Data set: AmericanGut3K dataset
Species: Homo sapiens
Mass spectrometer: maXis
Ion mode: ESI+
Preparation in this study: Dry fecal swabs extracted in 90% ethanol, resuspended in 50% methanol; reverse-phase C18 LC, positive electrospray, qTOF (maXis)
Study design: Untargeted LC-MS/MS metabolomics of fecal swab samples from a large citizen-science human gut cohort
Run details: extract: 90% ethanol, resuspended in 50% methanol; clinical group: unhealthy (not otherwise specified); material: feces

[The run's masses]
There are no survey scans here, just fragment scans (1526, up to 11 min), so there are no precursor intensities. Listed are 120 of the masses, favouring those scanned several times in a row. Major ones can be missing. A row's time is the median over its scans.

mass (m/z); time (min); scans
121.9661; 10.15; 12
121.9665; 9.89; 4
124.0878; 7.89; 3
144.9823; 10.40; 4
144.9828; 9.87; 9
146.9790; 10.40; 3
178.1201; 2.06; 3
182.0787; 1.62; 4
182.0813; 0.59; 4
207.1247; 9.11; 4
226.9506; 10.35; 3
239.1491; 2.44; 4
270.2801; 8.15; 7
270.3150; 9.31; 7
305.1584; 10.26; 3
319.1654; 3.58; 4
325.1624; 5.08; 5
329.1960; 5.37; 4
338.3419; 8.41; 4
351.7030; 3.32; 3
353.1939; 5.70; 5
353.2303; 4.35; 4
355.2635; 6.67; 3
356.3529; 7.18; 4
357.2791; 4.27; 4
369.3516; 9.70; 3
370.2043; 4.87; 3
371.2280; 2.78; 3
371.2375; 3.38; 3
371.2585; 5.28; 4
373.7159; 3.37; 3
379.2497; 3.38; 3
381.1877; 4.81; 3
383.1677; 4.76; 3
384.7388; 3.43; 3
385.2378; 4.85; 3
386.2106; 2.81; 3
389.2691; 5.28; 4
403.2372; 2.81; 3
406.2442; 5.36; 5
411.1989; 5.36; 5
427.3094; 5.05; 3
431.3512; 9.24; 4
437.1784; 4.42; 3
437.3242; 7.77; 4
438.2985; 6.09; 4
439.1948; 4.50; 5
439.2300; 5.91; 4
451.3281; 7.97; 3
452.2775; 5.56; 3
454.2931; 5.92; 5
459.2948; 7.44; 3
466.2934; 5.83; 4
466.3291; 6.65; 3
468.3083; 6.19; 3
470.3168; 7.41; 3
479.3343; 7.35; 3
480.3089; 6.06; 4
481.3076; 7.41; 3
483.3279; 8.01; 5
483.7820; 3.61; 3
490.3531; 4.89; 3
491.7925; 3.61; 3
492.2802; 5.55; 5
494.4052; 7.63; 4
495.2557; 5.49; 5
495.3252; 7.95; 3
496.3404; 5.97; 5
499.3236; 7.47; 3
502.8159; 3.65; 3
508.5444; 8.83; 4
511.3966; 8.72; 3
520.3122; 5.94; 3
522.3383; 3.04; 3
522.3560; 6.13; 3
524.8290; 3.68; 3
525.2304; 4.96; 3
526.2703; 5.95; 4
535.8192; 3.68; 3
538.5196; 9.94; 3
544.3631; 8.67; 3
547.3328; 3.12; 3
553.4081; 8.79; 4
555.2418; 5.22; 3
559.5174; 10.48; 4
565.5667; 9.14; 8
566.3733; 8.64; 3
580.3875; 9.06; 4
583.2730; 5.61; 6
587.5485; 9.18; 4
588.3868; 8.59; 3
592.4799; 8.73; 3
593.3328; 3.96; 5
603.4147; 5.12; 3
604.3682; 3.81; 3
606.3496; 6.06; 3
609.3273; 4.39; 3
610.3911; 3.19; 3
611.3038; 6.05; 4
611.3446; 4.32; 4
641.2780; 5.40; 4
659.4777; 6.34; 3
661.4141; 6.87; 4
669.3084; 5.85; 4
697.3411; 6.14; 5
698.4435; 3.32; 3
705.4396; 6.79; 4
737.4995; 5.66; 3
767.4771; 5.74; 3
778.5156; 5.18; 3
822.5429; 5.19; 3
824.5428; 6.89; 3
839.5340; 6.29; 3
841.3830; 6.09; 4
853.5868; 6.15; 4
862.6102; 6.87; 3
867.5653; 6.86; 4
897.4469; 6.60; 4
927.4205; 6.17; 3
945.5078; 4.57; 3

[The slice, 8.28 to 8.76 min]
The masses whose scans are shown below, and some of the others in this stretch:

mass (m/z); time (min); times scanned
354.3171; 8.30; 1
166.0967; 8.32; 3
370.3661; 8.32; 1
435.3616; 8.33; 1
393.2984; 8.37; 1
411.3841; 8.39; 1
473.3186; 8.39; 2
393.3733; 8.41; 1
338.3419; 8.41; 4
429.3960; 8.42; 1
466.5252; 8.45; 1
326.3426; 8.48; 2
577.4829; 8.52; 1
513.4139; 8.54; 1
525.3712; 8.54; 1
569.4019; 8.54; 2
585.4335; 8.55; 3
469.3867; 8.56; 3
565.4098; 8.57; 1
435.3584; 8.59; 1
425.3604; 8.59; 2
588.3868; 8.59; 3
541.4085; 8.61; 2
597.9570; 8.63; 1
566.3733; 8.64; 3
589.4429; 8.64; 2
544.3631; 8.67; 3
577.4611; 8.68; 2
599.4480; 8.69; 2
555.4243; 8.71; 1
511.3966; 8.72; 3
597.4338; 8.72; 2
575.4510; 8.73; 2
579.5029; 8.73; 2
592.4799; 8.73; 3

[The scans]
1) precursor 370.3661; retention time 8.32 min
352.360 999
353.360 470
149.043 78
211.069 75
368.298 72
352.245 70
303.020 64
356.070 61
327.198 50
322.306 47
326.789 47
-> The ion is C23H48NO2+. A better scan would help confirm this. (p = 0.93).
Peaks:
  352.360 C23H46NO+ loss of H2O

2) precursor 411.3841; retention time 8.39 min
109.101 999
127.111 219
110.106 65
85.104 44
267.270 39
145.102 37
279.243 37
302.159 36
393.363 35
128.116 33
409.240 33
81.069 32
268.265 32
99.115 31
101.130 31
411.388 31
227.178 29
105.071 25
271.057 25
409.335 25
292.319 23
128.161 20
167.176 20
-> Ion C26H51O3+, likely [M+H]+ of C26H50O3; structure open. A better scan would help confirm this. (p = 0.78).
Peaks:
  411.388 C26H51O3+ (precursor)
  127.111 C8H15O+
  109.101 C8H13+

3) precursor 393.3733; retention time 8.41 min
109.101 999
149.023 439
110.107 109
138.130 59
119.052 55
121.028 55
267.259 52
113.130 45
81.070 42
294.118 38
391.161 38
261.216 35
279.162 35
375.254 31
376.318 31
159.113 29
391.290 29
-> The ion is C26H49O2+. A better scan would help confirm this. (p = 0.90).
Peaks:
  109.101 C8H13+
  81.070 C6H9+

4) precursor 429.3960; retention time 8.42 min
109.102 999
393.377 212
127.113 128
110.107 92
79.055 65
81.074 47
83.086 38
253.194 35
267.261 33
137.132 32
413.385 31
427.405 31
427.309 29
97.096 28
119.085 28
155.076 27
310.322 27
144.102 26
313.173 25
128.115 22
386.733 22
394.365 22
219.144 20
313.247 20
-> Best ion formula, uncertain: C26H53O4+. A better scan would help confirm this. (p = 0.88).
Peaks:
  127.113 C8H15O+
  109.102 C8H13+
  79.055 C6H7+

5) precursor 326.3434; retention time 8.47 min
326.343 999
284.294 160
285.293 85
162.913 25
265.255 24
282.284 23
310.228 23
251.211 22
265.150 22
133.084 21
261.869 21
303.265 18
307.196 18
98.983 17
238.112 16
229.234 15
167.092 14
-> Best ion formula, uncertain: C21H44NO+. A better scan would help confirm this.

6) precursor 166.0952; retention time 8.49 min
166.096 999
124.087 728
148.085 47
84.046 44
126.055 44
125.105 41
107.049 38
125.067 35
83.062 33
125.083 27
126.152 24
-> Ion C8H12N3O+, likely [M+H]+ of C8H11N3O; structure open. (p = 0.87).
Structure candidates for C8H11N3O [M+H]+, most likely first:
  CC(=O)Nc1ccc(C)c(N)n1 (in silico): 8%
  CC(=O)Nc1cc(C)cc(N)n1 (in silico): 4%
  CC(=O)Nc1nc(N)ccc1C (in silico): 3%
  something else: 85%
Peaks:
  166.096 C8H12N3O+ (precursor)
  124.087 C6H10N3+ loss of C2H2O
  107.049 C7H7O+ loss of CH5N3
  84.046 C4H6NO+ loss of C4H6N2

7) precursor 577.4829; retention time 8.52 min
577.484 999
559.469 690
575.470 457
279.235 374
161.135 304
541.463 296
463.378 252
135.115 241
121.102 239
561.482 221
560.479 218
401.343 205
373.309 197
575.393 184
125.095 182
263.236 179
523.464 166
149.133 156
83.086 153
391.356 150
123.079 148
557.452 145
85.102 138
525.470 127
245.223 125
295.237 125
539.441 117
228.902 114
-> Best ion formula, uncertain: C36H65O5+.

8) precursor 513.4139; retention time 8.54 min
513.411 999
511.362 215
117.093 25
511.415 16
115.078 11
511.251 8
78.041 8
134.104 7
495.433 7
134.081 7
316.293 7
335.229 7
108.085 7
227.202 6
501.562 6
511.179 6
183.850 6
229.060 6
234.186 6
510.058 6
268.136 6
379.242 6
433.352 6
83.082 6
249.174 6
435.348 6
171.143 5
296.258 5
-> Best ion formula, uncertain: C28H58NaO6+. This ion alone may not settle the call.

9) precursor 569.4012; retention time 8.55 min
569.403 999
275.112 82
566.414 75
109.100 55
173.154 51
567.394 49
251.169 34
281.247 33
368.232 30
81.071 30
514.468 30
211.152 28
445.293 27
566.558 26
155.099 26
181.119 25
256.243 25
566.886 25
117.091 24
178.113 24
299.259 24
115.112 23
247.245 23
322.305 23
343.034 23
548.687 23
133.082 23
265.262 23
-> Best ion formula, uncertain: C30H58NaO8+. A better scan would help confirm this.

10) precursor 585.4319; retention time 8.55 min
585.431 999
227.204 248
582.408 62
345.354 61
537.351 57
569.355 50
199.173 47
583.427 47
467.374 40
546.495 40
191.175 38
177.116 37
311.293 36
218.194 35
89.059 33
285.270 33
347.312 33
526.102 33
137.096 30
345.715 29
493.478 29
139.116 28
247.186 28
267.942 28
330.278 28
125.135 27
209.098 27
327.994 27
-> Small ions: 89.059 C4H9O2+.

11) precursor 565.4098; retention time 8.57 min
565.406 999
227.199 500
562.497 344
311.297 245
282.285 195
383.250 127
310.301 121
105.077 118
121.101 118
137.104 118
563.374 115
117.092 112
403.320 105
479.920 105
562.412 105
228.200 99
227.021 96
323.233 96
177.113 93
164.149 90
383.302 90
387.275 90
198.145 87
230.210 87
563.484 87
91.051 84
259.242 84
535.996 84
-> Small ions: 121.101 C9H13+, 117.092 C6H13O2+.

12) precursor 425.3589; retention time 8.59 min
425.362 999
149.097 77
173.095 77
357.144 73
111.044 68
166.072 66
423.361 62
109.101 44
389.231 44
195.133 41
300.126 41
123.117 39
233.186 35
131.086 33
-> Best ion formula, uncertain: C24H50NaO4+. This ion alone may not settle the call.

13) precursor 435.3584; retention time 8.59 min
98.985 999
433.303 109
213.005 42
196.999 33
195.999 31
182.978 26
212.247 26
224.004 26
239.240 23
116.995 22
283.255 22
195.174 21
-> [M+H]+ of C24H51O4P; a weak lead is Tris(2-ethylhexyl)phosphate, CCCCC(CC)COP(=O)(OCC(CC)CCCC)OCC(CC)CCCC or something close to it. A better scan would help confirm this. (p = 0.51).
Structure candidates for C24H51O4P [M+H]+, most likely first:
  Tris(2-ethylhexyl)phosphate, CCCCC(CC)COP(=O)(OCC(CC)CCCC)OCC(CC)CCCC: 31%
  trioctyl phosphate, CCCCCCCCOP(=O)(OCCCCCCCC)OCCCCCCCC: 4%
  didodecyl hydrogen phosphate, CCCCCCCCCCCCOP(=O)(O)OCCCCCCCCCCCC: 3%
  something else: 62%
Peaks:
  98.985 H4O4P+

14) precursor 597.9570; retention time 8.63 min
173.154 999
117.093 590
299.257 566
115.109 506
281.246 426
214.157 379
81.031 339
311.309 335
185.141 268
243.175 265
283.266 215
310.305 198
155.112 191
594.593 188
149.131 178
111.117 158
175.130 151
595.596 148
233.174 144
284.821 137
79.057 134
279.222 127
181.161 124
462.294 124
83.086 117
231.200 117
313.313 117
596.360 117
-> Small ions: 111.117 C8H15+, 83.086 C6H11+.

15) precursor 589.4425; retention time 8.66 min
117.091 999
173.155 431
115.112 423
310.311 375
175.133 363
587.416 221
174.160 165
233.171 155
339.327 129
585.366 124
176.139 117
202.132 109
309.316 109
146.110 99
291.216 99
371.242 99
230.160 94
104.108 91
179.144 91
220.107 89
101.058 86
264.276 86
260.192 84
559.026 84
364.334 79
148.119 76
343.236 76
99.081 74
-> Best ion formula, uncertain: C36H61O6+. A better scan would help confirm this. (p = 0.51).
Peaks:
  371.242 C20H35O6+
  339.327 C22H43O2+
  309.316 C21H41O+
  291.216 C15H31O5+
  179.144 C12H19O+
  175.133 C9H19O3+
  173.155 C10H21O2+
  117.091 C6H13O2+
  115.112 C7H15O+
  99.081 C6H11O+

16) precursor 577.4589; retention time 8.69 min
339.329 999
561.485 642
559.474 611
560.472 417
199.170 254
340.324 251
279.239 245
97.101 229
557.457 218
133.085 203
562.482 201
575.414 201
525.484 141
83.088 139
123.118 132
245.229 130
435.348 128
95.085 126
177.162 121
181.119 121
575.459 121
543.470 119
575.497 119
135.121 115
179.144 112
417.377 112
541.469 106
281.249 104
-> Mass differences fit HF to 557.457. Small ions: 123.118 C9H15+, 97.101 C7H13+, 95.085 C7H11+.

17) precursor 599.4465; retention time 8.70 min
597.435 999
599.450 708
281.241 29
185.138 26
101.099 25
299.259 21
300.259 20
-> Best ion formula, uncertain: C32H64NaO8+. This ion alone may not settle the call.

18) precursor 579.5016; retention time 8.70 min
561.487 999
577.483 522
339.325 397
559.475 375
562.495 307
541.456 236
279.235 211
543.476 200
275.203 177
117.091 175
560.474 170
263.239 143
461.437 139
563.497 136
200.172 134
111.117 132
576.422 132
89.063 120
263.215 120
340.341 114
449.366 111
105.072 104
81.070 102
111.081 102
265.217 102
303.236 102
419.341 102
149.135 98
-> Best ion formula, uncertain: C36H67O5+. A better scan would help confirm this. (p = 0.57).
Structure candidates for C36H66O5 [M+H]+, most likely first:
  CCCCCCC(O)CC=CCCCCCCCC(=O)OC(CC=CCCCCCCCC(=O)O)CCCCCC: 8%
  10-[(Z)-10-hydroxyoctadec-12-enoyl]oxyoctadec-12-enoic acid, CCCCCC=CCC(O)CCCCCCCCC(=O)OC(CC=CCCCCC)CCCCCCCCC(=O)O: 4%
  something else: 88%
Peaks:
  562.495 C36H66O4+•
  561.487 C36H65O4+ loss of H2O
  543.476 C36H63O3+ loss of 2 H2O
  461.437 C31H57O2+
  449.366 C28H49O4+
  339.325 C22H43O2+
  265.217 C17H29O2+
  263.239 C18H31O+
  117.091 C6H13O2+
  111.117 C8H15+
  111.081 C7H11O+
  81.070 C6H9+

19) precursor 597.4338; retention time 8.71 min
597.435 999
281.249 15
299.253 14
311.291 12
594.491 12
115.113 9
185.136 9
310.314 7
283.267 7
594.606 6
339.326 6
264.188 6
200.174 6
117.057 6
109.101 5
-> Best ion formula, uncertain: C32H62NaO8+. This ion alone may not settle the call.

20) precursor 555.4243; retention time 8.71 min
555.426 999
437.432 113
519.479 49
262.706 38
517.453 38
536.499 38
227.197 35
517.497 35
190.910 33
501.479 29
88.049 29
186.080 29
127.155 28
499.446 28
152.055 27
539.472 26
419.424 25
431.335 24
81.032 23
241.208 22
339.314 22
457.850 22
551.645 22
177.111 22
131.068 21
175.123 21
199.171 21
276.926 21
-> Best ion formula, uncertain: C30H60NaO7+. A better scan would help confirm this.

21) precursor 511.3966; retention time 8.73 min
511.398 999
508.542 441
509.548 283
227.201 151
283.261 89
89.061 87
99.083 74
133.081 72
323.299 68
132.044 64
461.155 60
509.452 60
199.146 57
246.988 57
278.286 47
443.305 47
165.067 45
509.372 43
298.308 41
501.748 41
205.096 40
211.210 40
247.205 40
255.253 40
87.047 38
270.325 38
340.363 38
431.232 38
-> Best ion formula, uncertain: C28H56NaO6+. A better scan would help confirm this.

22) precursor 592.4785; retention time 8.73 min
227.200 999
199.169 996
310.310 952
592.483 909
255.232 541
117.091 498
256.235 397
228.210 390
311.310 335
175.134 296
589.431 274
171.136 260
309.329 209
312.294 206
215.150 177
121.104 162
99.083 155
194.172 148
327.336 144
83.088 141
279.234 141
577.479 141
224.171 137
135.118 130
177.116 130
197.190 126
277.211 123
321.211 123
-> Best ion formula, uncertain: C32H66NO8+. (p = 0.57).
Peaks:
  592.483 C32H66NO8+ (precursor)
  310.310 C20H40NO+
  279.234 C18H31O2+
  255.232 C16H31O2+
  227.200 C14H27O2+
  199.169 C12H23O2+
  197.190 C13H25O+
  177.116 C11H15NO+•
  175.134 C9H19O3+
  135.118 C10H15+
  117.091 C6H13O2+

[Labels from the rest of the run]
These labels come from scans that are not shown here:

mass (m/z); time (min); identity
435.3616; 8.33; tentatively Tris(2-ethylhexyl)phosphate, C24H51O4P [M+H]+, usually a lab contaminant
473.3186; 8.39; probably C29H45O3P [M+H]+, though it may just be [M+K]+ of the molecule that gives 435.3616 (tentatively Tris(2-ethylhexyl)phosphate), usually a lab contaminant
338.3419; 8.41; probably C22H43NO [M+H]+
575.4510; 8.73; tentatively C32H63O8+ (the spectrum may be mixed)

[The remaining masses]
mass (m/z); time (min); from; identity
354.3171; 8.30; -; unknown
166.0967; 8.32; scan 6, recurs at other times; probably C8H11N3O [M+H]+ (perhaps background, or a peak's tail)
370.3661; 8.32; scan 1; probably C23H48NO2+
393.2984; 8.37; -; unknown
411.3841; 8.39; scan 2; probably C26H50O3 [M+H]+
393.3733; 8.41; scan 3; probably C26H49O2+
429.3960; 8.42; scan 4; tentatively C26H53O4+
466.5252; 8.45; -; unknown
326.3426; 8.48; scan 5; tentatively C21H44NO+
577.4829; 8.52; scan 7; tentatively C36H65O5+
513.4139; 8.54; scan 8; tentatively C28H58NaO6+
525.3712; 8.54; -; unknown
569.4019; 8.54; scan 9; tentatively C30H58NaO8+
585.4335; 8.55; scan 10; unknown
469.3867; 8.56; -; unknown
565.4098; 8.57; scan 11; unknown
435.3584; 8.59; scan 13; tentatively Tris(2-ethylhexyl)phosphate or an isomer, C24H51O4P [M+H]+, usually a lab contaminant
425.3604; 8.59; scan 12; tentatively C24H50NaO4+
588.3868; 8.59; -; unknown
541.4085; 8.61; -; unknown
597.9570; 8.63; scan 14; unknown
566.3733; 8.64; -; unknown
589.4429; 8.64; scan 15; tentatively C36H61O6+
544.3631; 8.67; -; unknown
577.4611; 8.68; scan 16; unknown
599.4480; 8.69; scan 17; tentatively C32H64NaO8+
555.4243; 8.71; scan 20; tentatively C30H60NaO7+
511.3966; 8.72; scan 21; tentatively C28H56NaO6+
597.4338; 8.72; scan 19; tentatively C32H62NaO8+
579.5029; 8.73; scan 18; tentatively C36H67O5+
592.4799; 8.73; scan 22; tentatively C32H66NO8+